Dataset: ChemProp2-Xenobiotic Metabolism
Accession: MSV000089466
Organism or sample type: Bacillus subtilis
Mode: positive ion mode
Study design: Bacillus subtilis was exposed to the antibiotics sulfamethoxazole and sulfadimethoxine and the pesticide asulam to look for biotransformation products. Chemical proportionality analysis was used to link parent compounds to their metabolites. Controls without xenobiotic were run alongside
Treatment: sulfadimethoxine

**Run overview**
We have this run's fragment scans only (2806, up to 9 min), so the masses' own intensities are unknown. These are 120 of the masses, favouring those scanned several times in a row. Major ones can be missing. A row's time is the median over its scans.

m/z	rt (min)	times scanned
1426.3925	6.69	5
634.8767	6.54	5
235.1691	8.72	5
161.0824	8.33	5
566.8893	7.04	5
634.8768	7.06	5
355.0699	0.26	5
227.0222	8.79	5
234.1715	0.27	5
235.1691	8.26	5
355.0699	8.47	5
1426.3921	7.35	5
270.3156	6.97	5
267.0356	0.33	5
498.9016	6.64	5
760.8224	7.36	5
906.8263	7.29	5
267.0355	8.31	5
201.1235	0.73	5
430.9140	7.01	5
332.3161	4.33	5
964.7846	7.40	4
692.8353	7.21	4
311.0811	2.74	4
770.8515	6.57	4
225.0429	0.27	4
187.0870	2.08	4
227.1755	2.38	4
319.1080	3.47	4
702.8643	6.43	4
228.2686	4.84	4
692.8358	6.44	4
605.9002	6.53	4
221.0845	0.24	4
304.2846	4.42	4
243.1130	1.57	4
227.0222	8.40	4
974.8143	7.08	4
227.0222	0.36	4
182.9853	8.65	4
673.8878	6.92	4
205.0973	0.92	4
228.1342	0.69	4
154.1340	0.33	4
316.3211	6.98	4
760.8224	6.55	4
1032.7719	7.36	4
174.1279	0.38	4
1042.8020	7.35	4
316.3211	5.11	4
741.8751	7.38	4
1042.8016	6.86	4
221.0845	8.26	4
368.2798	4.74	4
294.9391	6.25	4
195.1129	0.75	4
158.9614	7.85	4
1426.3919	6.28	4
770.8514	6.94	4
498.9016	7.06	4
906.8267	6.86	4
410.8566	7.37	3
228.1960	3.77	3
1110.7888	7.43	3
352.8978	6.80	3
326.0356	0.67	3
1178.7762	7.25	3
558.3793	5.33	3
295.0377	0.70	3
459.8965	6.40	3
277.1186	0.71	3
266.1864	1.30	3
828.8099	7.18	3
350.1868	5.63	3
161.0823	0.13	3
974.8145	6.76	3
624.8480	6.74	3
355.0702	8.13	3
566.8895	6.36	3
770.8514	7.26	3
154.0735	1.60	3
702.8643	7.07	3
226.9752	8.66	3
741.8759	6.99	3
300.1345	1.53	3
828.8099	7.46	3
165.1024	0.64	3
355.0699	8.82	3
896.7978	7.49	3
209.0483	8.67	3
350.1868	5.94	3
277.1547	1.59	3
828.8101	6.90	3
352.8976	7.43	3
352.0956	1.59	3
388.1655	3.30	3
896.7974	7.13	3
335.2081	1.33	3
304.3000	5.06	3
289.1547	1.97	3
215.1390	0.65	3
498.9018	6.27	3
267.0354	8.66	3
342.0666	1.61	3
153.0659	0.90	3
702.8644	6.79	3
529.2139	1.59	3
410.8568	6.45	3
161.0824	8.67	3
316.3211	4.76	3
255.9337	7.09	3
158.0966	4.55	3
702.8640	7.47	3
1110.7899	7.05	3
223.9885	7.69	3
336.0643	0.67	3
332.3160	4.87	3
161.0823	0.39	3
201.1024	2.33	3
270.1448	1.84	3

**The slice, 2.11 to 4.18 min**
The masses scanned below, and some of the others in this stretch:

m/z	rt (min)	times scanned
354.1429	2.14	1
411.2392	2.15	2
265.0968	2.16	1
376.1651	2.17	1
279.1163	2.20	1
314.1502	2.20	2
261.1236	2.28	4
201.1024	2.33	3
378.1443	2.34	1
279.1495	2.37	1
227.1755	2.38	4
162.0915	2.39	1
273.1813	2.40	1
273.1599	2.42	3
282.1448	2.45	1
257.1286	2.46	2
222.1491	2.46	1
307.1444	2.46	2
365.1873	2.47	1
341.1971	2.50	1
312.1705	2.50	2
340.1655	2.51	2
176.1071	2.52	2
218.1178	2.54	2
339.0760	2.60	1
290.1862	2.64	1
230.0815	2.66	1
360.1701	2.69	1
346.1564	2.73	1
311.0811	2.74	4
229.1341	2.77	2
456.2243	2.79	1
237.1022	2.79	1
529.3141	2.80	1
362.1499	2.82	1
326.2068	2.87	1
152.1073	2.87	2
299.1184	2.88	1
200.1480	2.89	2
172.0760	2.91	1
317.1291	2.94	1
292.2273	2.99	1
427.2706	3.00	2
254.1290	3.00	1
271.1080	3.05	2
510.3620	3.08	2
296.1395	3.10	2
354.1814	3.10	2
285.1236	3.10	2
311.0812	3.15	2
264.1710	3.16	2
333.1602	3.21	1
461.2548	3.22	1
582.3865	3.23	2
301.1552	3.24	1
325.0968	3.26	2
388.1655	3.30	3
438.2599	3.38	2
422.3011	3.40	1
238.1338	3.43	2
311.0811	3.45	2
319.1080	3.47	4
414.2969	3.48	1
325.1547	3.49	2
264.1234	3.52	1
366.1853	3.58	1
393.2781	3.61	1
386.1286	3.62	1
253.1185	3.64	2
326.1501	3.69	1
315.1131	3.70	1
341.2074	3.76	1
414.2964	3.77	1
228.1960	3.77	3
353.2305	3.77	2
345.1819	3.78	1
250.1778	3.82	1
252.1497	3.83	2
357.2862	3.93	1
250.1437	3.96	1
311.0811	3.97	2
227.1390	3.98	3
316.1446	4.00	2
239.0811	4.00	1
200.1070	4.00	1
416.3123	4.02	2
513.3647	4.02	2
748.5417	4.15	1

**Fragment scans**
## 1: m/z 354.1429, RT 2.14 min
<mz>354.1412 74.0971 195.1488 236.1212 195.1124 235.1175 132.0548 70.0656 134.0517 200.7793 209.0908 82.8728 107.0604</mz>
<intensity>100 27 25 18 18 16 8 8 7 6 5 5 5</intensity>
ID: Ion C17H21N3NaO4+, likely [M+Na]+ of C17H21N3O4; structure open. This ion alone may not settle the call. Confidence 0.91.
Peak assignments: 70.0656 C4H8N+ | 74.0971 C4H12N+ | 107.0604 C6H7N2+ | 195.1124 C10H15N2O2+ | 195.1488 C11H19N2O+ | 209.0908 C8H14N2NaO3+ | 354.1412 precursor

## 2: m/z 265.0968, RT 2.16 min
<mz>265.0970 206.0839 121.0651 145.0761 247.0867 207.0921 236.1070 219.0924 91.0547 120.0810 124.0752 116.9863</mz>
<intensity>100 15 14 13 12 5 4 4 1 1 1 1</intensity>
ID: Ion formula probably C16H13N2O2+. Confidence 0.66.
Peak assignments: 91.0547 C7H7+ | 121.0651 C8H9O+ | 145.0761 C9H9N2+ | 206.0839 C14H10N2+• | 207.0921 C14H11N2+ loss of C2H2O2 | 219.0924 C15H11N2+ loss of CH2O2 | 247.0867 C16H11N2O+ loss of H2O | 265.0970 precursor
Possible structures for C16H12N2O2 [M+H]+ (probability): Perlolyrine, OCc1ccc(-c2nccc3c2[nH]c2ccccc23)o1: 46% | [2-(9H-pyrido[3,4-b]indol-1-yl)furan-3-yl]methanol, OCc1ccoc1-c1nccc2c1[nH]c1ccccc12: 6% | none of these: 48%

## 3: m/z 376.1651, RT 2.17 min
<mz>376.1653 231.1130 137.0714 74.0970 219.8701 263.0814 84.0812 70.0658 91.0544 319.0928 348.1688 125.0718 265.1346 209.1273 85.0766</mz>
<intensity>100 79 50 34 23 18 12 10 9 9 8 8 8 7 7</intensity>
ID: Small ions: 137.0714 C7H9N2O+, 91.0544 C7H7+, 85.0766 C4H9N2+, 84.0812 C5H10N+, 74.0970 C4H12N+. Formula candidates: C14H26N5O5S+, score 0.43. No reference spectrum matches.

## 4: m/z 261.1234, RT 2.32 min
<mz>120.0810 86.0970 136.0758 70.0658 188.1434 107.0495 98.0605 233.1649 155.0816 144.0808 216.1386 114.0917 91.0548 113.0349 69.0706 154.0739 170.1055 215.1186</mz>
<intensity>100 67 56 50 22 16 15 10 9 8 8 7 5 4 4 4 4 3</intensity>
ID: Ion formula C14H17N2O3+; adduct and structure open. Confidence 1.00. Class: Carboxylic acids and derivatives.
Peak assignments: 69.0706 C5H9+ | 70.0658 C4H8N+ | 86.0970 C5H12N+ | 91.0548 C7H7+ | 98.0605 C5H8NO+ | 107.0495 C7H7O+ | 113.0349 C4H5N2O2+ | 114.0917 C6H12NO+ | 120.0810 C8H10N+ | 136.0758 C8H10NO+ | 144.0808 C10H10N+ | 155.0816 C7H11N2O2+

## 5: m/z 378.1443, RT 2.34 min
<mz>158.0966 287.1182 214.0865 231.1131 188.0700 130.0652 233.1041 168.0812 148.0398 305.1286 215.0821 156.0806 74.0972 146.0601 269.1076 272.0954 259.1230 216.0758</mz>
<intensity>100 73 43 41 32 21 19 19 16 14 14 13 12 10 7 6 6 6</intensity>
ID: Small ions: 158.0966 C11H12N+, 146.0601 C9H8NO+, 130.0652 C9H8N+. No confident formula. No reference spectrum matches.

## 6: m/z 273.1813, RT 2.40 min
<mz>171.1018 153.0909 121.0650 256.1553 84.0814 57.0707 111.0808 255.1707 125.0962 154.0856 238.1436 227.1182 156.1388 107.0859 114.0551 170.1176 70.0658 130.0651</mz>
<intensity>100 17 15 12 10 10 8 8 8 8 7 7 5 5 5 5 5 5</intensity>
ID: Ion formula probably C13H25N2O4+. Confidence 0.77.
Peak assignments: 57.0707 C4H9+ | 70.0658 C4H8N+ | 84.0814 C5H10N+ | 107.0859 C8H11+ | 111.0808 C7H11O+ | 114.0551 C5H8NO2+ | 121.0650 C8H9O+ | 125.0962 C8H13O+ | 130.0651 C9H8N+ | 153.0909 C9H13O2+ | 154.0856 C8H12NO2+ | 156.1388 C9H18NO+ | 170.1176 C9H16NO2+ | 171.1018 C9H15O3+ | 238.1436 C13H20NO3+ loss of H2O + NH3 | 255.1707 C13H23N2O3+ loss of H2O | 256.1553 C13H22NO4+ loss of NH3

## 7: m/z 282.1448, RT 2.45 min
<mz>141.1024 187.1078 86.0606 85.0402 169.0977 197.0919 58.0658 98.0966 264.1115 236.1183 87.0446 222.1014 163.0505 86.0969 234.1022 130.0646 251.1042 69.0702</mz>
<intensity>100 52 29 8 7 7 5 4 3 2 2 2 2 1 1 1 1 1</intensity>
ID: Ion C13H20N3O4+, likely [M+H]+ of C13H19N3O4; structure open. Confidence 0.89.
Peak assignments: 58.0658 C3H8N+ | 85.0402 C3H5N2O+ | 86.0606 C4H8NO+ | 141.1024 C7H13N2O+ | 169.0977 C8H13N2O2+ | 187.1078 C8H15N2O3+ loss of C5H5NO | 197.0919 C9H13N2O3+ loss of C4H7NO
Possible structures for C13H19N3O4 [M+H]+ (probability): CC(C)CC1NC(=O)N(CC(=O)N2CCCC2=O)C1=O (in silico): 16% | none of these: 84%

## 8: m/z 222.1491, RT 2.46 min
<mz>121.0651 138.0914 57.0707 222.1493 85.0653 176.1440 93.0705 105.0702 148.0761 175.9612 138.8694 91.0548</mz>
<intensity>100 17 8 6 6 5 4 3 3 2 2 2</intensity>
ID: Neutral formula C13H19NO2 ([M+H]+); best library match C5:0 Tyramine, SMILES CCCCC(=O)NCCc1ccc(O)cc1.
Peak assignments: 57.0707 C4H9+ (*CCCC) | 85.0653 C5H9O+ (*C(=O)CCCC) | 91.0548 C7H7+ benzyl/tropylium | 93.0705 C7H9+ | 121.0651 C8H9O+ (*CCc1ccc(O)cc1) | 138.0914 C8H12NO+ (*NCCc1ccc(O)cc1) | 222.1493 precursor

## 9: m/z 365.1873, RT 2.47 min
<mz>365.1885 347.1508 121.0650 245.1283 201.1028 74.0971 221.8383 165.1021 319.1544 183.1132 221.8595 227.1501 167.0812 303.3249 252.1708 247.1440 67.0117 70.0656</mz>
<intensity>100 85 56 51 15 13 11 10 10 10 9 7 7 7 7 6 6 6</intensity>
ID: Small ions: 165.1021 C9H13N2O+, 121.0650 C8H9O+, 70.0656 C4H8N+. No confident formula. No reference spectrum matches.

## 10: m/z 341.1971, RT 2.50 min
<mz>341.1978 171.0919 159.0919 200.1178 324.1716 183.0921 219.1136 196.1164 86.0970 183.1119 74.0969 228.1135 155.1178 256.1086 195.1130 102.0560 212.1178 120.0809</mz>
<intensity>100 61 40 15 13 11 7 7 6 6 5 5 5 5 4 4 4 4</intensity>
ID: Ion C19H25N4O2+, likely [M+H]+ of C19H24N4O2; structure open. Confidence 0.85.
Peak assignments: 74.0969 C4H12N+ | 86.0970 C5H12N+ | 102.0560 C4H8NO2+ | 120.0809 C8H10N+ | 155.1178 C8H15N2O+ | 159.0919 C10H11N2+ | 171.0919 C11H11N2+ | 183.0921 C12H11N2+ | 195.1130 C10H15N2O2+ | 200.1178 C12H14N3+ | 212.1178 C13H14N3+ | 219.1136 C12H15N2O2+ | 228.1135 C13H14N3O+ | 256.1086 C14H14N3O2+ loss of C5H11N | 324.1716 C19H22N3O2+ loss of NH3 | 341.1978 precursor

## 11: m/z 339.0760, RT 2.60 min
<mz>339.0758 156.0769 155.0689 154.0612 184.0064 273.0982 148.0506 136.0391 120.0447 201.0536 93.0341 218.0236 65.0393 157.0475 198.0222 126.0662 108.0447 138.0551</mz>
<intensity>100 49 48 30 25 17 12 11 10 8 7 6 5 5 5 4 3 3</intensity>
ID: Ion C13H15N4O5S+, likely [M+H]+ of C13H14N4O5S; structure open. Confidence 1.00.
Peak assignments: 65.0393 C5H5+ | 93.0341 C6H5O+ | 108.0447 C6H6NO+ | 120.0447 C7H6NO+ | 126.0662 C5H8N3O+ | 136.0391 C7H6NO2+ | 138.0551 C7H8NO2+ | 148.0506 C7H6N3O+ | 154.0612 C6H8N3O2+ | 155.0689 C6H9N3O2+• | 156.0769 C6H10N3O2+ | 157.0475 C5H7N3O3+• | 184.0064 C7H6NO3S+ | 198.0222 C8H8NO3S+ | 218.0236 C6H8N3O4S+ | 273.0982 C13H13N4O3+ loss of H2O2S | 339.0758 precursor
Possible structures for C13H14N4O5S [M+H]+ (probability): COc1cc(NS(=O)(=O)c2ccc(NC=O)cc2)nc(OC)n1: 49% | COc1cc(OC)nc(NS(=O)(=O)c2ccc(NC=O)cc2)n1 (in silico): 6% | none of these: 45%

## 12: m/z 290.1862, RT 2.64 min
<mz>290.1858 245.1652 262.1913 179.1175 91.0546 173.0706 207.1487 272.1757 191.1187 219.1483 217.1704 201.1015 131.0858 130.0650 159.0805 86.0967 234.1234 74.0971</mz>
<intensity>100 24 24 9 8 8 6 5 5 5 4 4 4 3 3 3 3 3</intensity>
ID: Ion formula C16H24N3O2+; adduct and structure open. Confidence 0.97.
Peak assignments: 74.0971 C4H12N+ | 86.0967 C5H12N+ | 91.0546 C7H7+ | 130.0650 C9H8N+ | 131.0858 C10H11+ | 159.0805 C11H11O+ | 173.0706 C10H9N2O+ | 179.1175 C10H15N2O+ | 191.1187 C11H15N2O+ loss of C5H9NO | 207.1487 C12H19N2O+ loss of C4H5NO | 217.1704 C14H21N2+ loss of C2H3NO2 | 234.1234 C12H16N3O2+ loss of C4H8 | 245.1652 C15H21N2O+ loss of CH3NO | 262.1913 C15H24N3O+ loss of CO | 272.1757 C16H22N3O+ loss of H2O | 290.1858 precursor

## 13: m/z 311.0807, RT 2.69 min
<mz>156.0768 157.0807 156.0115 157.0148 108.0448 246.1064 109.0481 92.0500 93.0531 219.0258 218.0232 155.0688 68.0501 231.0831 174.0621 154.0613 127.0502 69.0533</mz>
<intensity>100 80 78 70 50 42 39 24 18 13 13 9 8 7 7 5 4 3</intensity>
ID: Likely Sulfadimethoxine, COc1cc(NS(=O)(=O)c2ccc(N)cc2)nc(OC)n1 (C12H14N4O4S, [M+H]+). Confidence 0.71.
Peak assignments: 68.0501 C4H6N+ | 92.0500 C6H6N+ (*c1ccc(N)cc1) | 108.0448 C6H6NO+ | 154.0613 C6H8N3O2+ (*Nc1cc(OC)nc(OC)n1) | 156.0115 C6H6NO2S+ (*S(=O)(=O)c1ccc(N)cc1) | 156.0768 C6H10N3O2+ (*Nc1cc(OC)nc(OC)n1) | 218.0232 C6H8N3O4S+ (*S(=O)(=O)Nc1cc(OC)nc(OC)n1)
Possible structures for C12H14N4O4S [M+H]+ (probability): Sulfadimethoxine, COc1cc(NS(=O)(=O)c2ccc(N)cc2)nc(OC)n1: 71% | sulphamoprine, COc1cc(OC)nc(NS(=O)(=O)c2ccc(N)cc2)n1: 17% | Sulfadoxine, COc1ncnc(NS(=O)(=O)c2ccc(N)cc2)c1OC: 6% | none of these: 6%

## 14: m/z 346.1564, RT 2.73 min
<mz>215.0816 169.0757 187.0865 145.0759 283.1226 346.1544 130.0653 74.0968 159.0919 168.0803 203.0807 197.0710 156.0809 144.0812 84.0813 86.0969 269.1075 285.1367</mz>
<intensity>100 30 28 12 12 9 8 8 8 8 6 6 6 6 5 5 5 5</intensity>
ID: Tentatively O=C(O)C1Cc2c([nH]c3ccccc23)C(Cc2c[nH]c3ccccc23)N1 (C21H19N3O2, [M+H]+). Confidence 0.63. Class: Harmala alkaloids.
Peak assignments: 84.0813 C5H10N+ | 86.0969 C5H12N+ | 130.0653 C9H8N+ | 144.0812 C10H10N+ | 145.0759 C9H9N2+ | 156.0809 C11H10N+ | 159.0919 C10H11N2+ | 168.0803 C12H10N+ | 169.0757 C11H9N2+ | 187.0865 C11H11N2O+ | 197.0710 C12H9N2O+ | 215.0816 C12H11N2O2+ | 269.1075 C19H13N2+ loss of C2H7NO2 | 283.1226 C20H15N2+ loss of CH5NO2 | 346.1544 precursor
Possible structures for C21H19N3O2 [M+H]+ (probability): O=C(O)C1Cc2c([nH]c3ccccc23)C(Cc2c[nH]c3ccccc23)N1: 63% | O=C(O)C1Cc2c([nH]c3ccccc23)C(Cc2cc3ccccc3[nH]2)N1: 4% | none of these: 33%

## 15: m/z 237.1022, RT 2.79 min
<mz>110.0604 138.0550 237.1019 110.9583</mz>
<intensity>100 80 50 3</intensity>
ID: Ion formula C15H13N2O+; adduct and structure open. This ion alone may not settle the call. Confidence 0.92.
Peak assignments: 110.0604 C6H8NO+ | 237.1019 precursor

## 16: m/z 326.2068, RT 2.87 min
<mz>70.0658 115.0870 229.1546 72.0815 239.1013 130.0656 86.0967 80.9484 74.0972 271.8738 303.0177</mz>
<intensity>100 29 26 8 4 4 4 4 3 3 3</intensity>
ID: Ion C16H28N3O4+, likely [M+H]+ of C16H27N3O4; structure open. Confidence 0.94.
Peak assignments: 70.0658 C4H8N+ | 72.0815 C4H10N+ | 115.0870 C5H11N2O+ | 229.1546 C11H21N2O3+ loss of C5H7NO
Possible structures for C16H27N3O4 [M+H]+ (probability): Pro-Ile-Pro, CCC(C)C(NC(=O)C1CCCN1)C(=O)N1CCCC1C(=O)O: 7% | Ile-Pro-Pro, CCC(C)C(N)C(=O)N1CCCC1C(=O)N1CCCC1C(=O)O: 7% | Pro-Leu-Pro, CC(C)CC(NC(=O)C1CCCN1)C(=O)N1CCCC1C(=O)O: 7% | none of these: 79%

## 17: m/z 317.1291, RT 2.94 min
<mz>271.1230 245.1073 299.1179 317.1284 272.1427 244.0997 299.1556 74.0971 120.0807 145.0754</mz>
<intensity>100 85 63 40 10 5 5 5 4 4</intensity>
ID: Ion formula C20H17N2O2+; adduct and structure open. Confidence 0.99.
Peak assignments: 245.1073 C17H13N2+ loss of C3H4O2 | 271.1230 C19H15N2+ loss of CH2O2 | 299.1179 C20H15N2O+ loss of H2O | 317.1284 precursor

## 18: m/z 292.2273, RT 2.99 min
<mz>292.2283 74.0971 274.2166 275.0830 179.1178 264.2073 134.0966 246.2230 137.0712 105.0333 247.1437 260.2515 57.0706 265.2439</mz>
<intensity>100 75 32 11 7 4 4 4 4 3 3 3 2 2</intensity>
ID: Ion formula C18H30NO2+; adduct and structure open. Confidence 0.99.
Peak assignments: 74.0971 C4H12N+ | 134.0966 C9H12N+ | 246.2230 C17H28N+ loss of CH2O2 | 274.2166 C18H28NO+ loss of H2O | 292.2283 precursor

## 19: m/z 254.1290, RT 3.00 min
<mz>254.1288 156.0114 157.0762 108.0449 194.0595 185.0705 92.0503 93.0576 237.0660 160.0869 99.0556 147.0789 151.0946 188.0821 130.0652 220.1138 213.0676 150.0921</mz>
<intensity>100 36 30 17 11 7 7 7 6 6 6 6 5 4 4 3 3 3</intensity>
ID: Ion C15H16N3O+, likely [M+H]+ of C15H15N3O; structure open. Confidence 0.97.
Peak assignments: 92.0503 C6H6N+ | 93.0576 C6H7N+• | 99.0556 C4H7N2O+ | 108.0449 C6H6NO+ | 130.0652 C9H8N+ | 147.0789 C8H9N3+• | 150.0921 C9H12NO+ | 157.0762 C10H9N2+ loss of C5H7NO | 160.0869 C9H10N3+ loss of C6H6O | 185.0705 C11H9N2O+ loss of C4H7N | 188.0821 C10H10N3O+ loss of C5H6 | 194.0595 C13H8NO+ loss of C2H8N2 | 254.1288 precursor
Possible structures for C15H15N3O [M+H]+ (probability): CC(C)c1nc(O)c(C=C2C=Nc3ccccc32)[nH]1: 44% | none of these: 56%

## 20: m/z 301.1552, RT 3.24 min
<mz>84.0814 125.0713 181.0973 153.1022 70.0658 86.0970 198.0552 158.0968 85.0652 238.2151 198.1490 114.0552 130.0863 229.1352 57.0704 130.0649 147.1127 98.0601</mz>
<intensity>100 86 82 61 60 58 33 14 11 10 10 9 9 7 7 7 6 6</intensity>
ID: Ion formula C17H21N2O3+; adduct and structure open. Confidence 0.98.
Peak assignments: 57.0704 C4H9+ | 70.0658 C4H8N+ | 84.0814 C5H10N+ | 85.0652 C5H9O+ | 86.0970 C5H12N+ | 98.0601 C5H8NO+ | 114.0552 C5H8NO2+ | 125.0713 C6H9N2O+ | 130.0649 C9H8N+ | 130.0863 C6H12NO2+ | 147.1127 C6H15N2O2+ | 153.1022 C8H13N2O+ | 158.0968 C11H12N+ | 181.0973 C9H13N2O2+ | 198.0552 C12H8NO2+

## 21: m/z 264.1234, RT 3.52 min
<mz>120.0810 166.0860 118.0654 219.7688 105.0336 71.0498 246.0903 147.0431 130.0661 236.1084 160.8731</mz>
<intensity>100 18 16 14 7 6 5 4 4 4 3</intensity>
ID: Ion C14H18NO4+, likely [M+H]+ of C14H17NO4; structure open. Confidence 0.94.
Peak assignments: 71.0498 C4H7O+ | 105.0336 C7H5O+ | 118.0654 C8H8N+ | 120.0810 C8H10N+ | 166.0860 C9H12NO2+ loss of C5H6O2
Possible structures for C14H17NO4 [M+H]+ (probability): 2-(2-oxopentanoylamino)-3-phenylpropanoic acid, CCCC(=O)C(=O)NC(Cc1ccccc1)C(=O)O: 6% | CC(C)C(=O)C(=O)NC(Cc1ccccc1)C(=O)O (in silico): 5% | 2-(4-oxopentanoylamino)-3-phenylpropanoic acid, CC(=O)CCC(=O)NC(Cc1ccccc1)C(=O)O: 4% | none of these: 85%

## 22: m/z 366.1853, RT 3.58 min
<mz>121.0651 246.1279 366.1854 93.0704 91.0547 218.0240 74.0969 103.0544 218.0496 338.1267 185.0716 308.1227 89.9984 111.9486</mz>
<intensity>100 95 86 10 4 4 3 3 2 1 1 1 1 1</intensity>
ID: Ion formula probably C26H24NO+. Confidence 0.57.
Peak assignments: 91.0547 C7H7+ | 93.0704 C7H9+ | 121.0651 C8H9O+ | 246.1279 C18H16N+ | 366.1854 precursor

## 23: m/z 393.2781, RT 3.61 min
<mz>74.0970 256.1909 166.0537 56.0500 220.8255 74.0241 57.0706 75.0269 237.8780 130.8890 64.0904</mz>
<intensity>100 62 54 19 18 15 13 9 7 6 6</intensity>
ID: Formula candidates: C19H41N2O4S+, score 0.76. The first would be C19H40N2O4S as [M+H]+. If C19H41N2O4S+: assigned ions: 256.1909 C14H26NO3+, 166.0537 C5H12NO3S+, 75.0269 C3H7S+, 74.0970 C4H12N+, 74.0241 C2H4NO2+, 57.0706 C4H9+, 56.0500 C3H6N+. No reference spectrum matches.

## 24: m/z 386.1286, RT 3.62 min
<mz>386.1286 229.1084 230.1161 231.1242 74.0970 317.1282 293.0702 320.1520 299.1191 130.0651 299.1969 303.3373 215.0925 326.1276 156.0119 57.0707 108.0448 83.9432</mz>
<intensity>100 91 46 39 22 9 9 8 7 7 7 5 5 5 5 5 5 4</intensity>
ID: Ion C18H20N5O3S+, likely [M+H]+ of C18H19N5O3S; structure open. Confidence 0.96.
Peak assignments: 57.0707 C4H9+ | 74.0970 C4H12N+ | 108.0448 C6H6NO+ | 130.0651 C9H8N+ | 156.0119 C6H6NO2S+ | 215.0925 C11H11N4O+ | 229.1084 C12H13N4O+ | 230.1161 C12H14N4O+• | 231.1242 C12H15N4O+ | 293.0702 C12H13N4O3S+ loss of C6H7N | 320.1520 C18H18N5O+ loss of H2O2S | 386.1286 precursor
Possible structures for C18H19N5O3S [M+H]+ (probability): Nc1ccc(S(=O)(=O)Nc2nc3ccccc3nc2N2CCOCC2)cc1: 11% | none of these: 89%

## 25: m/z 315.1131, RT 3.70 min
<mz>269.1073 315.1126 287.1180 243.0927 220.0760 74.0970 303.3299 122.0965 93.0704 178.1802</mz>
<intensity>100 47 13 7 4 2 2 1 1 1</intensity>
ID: Ion C20H15N2O2+, likely [M+H]+ of C20H14N2O2; structure open. Confidence 0.90.
Peak assignments: 220.0760 C15H10NO+ loss of C5H5NO | 243.0927 C17H11N2+ loss of C3H4O2 | 269.1073 C19H13N2+ loss of CH2O2 | 287.1180 C19H15N2O+ loss of CO | 315.1126 precursor
Possible structures for C20H14N2O2 [M+H]+ (probability): O=C(O)c1cc2c([nH]c3ccccc32)c(C=Cc2ccccc2)n1: 49% | C=C(c1ccccc1)c1nc(C(=O)O)cc2c1[nH]c1ccccc12: 7% | none of these: 44%

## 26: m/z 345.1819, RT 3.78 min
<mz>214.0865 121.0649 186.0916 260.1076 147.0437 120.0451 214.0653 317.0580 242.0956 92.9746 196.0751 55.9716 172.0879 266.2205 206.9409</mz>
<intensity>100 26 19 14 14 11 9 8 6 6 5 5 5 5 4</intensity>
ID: Ion C19H25N2O4+, likely [M+H]+ of C19H24N2O4; structure open. Confidence 0.73. Class: Carboxylic acids and derivatives.
Peak assignments: 120.0451 C7H6NO+ | 121.0649 C8H9O+ | 147.0437 C9H7O2+ | 186.0916 C12H12NO+ | 214.0865 C13H12NO2+ | 260.1076 C18H14NO+

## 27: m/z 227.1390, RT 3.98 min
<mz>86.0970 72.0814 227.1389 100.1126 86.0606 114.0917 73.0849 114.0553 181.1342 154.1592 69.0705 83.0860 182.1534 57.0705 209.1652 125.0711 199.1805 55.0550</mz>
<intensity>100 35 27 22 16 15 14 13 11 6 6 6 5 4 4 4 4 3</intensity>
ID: Ion C11H19N2O3+, likely [M+H]+ of C11H18N2O3; structure open. Confidence 0.80. Class: Carboxylic acids and derivatives.
Peak assignments: 57.0705 C4H9+ | 69.0705 C5H9+ | 72.0814 C4H10N+ | 83.0860 C6H11+ | 86.0606 C4H8NO+ | 86.0970 C5H12N+ | 100.1126 C6H14N+ | 114.0553 C5H8NO2+ | 114.0917 C6H12NO+ | 181.1342 C10H17N2O+ loss of CH2O2 | 227.1389 precursor
Possible structures for C11H18N2O3 [M+H]+ (probability): cyclo(L-Leu-L-4-Hyp), CC(C)CC1NC(=O)C2CC(O)CN2C1=O: 15% | CC(C)CC1NC(=O)C2C(O)CCN2C1=O: 11% | CCC(C)C1NC(=O)C2CC(O)CN2C1=O: 6% | CCC(C)C1NC(=O)C2C(O)CCN2C1=O: 4% | CC(C)CC1N=C(O)C2CCC(O)N2C1=O: 3% | none of these: 61%

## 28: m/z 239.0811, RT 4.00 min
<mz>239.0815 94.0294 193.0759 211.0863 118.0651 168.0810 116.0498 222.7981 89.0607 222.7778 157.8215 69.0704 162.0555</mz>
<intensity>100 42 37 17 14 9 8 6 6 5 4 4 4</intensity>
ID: Ion C14H11N2O2+, likely [M+H]+ of C14H10N2O2; structure open. Confidence 0.85.
Peak assignments: 94.0294 C5H4NO+ | 116.0498 C8H6N+ | 118.0651 C8H8N+ | 162.0555 C9H8NO2+ loss of C5H3N | 168.0810 C12H10N+ loss of C2HNO2 | 193.0759 C13H9N2+ loss of CH2O2 | 211.0863 C13H11N2O+ loss of CO | 239.0815 precursor

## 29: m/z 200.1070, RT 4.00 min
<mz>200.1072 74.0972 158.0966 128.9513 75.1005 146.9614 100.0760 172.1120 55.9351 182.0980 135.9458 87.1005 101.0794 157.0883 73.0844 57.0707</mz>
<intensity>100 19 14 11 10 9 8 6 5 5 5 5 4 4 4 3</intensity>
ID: Ion formula C13H14NO+; adduct and structure open.

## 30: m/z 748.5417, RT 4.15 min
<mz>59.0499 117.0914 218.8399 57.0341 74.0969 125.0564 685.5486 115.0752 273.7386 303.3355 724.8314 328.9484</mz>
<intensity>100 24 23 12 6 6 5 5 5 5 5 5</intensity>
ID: Ion C36H78NO14+, likely [M+NH4]+ of C36H74O14; structure open. This scan alone may not settle the call. Confidence 0.80.
Peak assignments: 57.0341 C3H5O+ | 59.0499 C3H7O+ | 115.0752 C6H11O2+ | 117.0914 C6H13O2+

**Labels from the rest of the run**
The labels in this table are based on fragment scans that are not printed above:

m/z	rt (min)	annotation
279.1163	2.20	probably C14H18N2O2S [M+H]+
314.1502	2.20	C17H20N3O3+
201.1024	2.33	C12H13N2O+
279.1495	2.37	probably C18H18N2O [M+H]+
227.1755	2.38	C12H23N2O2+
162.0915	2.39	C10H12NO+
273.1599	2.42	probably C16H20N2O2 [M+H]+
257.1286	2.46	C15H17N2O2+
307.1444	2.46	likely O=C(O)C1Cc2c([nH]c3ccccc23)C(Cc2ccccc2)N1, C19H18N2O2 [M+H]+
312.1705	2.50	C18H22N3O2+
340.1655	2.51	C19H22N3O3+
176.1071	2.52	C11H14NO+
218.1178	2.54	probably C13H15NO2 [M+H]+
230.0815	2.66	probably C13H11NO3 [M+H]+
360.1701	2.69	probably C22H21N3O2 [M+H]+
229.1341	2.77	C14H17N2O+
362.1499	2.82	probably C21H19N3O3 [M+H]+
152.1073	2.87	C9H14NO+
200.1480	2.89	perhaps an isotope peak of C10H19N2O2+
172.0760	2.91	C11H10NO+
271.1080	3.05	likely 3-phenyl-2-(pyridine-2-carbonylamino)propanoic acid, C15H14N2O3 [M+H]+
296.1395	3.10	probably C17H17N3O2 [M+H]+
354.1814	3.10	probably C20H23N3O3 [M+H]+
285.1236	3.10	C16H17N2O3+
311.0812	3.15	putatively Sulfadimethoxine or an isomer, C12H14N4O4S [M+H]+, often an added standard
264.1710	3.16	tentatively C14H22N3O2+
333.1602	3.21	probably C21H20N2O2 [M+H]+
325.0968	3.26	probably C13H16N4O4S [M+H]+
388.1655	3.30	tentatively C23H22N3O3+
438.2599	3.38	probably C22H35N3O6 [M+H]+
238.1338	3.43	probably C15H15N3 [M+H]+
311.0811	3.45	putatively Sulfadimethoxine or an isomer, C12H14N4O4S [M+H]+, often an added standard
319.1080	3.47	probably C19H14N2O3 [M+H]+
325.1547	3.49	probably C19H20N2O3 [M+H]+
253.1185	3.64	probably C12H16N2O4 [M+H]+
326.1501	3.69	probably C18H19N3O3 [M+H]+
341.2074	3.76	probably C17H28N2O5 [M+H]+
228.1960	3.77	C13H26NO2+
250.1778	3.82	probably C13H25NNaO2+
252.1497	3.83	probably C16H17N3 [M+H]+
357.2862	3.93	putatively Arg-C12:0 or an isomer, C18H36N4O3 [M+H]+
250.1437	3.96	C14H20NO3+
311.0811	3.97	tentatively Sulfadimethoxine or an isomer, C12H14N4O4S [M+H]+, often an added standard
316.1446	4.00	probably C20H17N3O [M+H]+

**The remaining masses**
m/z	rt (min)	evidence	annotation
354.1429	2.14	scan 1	probably C17H21N3O4 [M+Na]+
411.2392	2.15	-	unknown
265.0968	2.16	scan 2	tentatively C16H13N2O2+
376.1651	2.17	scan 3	unknown
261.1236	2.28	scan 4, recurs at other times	C14H17N2O3+ (perhaps background, or a peak's tail)
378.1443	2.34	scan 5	unknown
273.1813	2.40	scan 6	tentatively C13H25N2O4+
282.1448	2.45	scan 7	probably C13H19N3O4 [M+H]+
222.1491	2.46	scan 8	putatively C5:0 Tyramine, C13H19NO2 [M+H]+
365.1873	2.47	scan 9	unknown
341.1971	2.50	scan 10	probably C19H24N4O2 [M+H]+
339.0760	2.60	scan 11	probably C13H14N4O5S [M+H]+
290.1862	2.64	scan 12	C16H24N3O2+
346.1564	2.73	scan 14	tentatively O=C(O)C1Cc2c([nH]c3ccccc23)C(Cc2c[nH]c3ccccc23)N1, C21H19N3O2 [M+H]+
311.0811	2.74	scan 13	likely Sulfadimethoxine, C12H14N4O4S [M+H]+, often an added standard
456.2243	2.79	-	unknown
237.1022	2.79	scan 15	probably C15H13N2O+
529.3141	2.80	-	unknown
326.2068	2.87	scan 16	probably C16H27N3O4 [M+H]+
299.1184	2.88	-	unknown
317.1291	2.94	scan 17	C20H17N2O2+
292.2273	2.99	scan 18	C18H30NO2+
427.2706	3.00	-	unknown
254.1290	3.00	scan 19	probably C15H15N3O [M+H]+
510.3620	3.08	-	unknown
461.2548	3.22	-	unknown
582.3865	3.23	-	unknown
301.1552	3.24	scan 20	C17H21N2O3+
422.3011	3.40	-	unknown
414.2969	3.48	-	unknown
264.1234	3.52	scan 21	probably C14H17NO4 [M+H]+
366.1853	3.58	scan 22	tentatively C26H24NO+
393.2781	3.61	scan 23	unknown
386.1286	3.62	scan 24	probably C18H19N5O3S [M+H]+
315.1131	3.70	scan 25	probably C20H14N2O2 [M+H]+
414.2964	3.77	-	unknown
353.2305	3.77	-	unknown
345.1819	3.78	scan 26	probably C19H24N2O4 [M+H]+
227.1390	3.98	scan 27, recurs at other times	probably C11H18N2O3 [M+H]+ (perhaps background, or a peak's tail)
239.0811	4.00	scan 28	probably C14H10N2O2 [M+H]+
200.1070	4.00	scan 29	probably C13H14NO+
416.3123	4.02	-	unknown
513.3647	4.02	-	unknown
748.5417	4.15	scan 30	probably C36H74O14 [M+NH4]+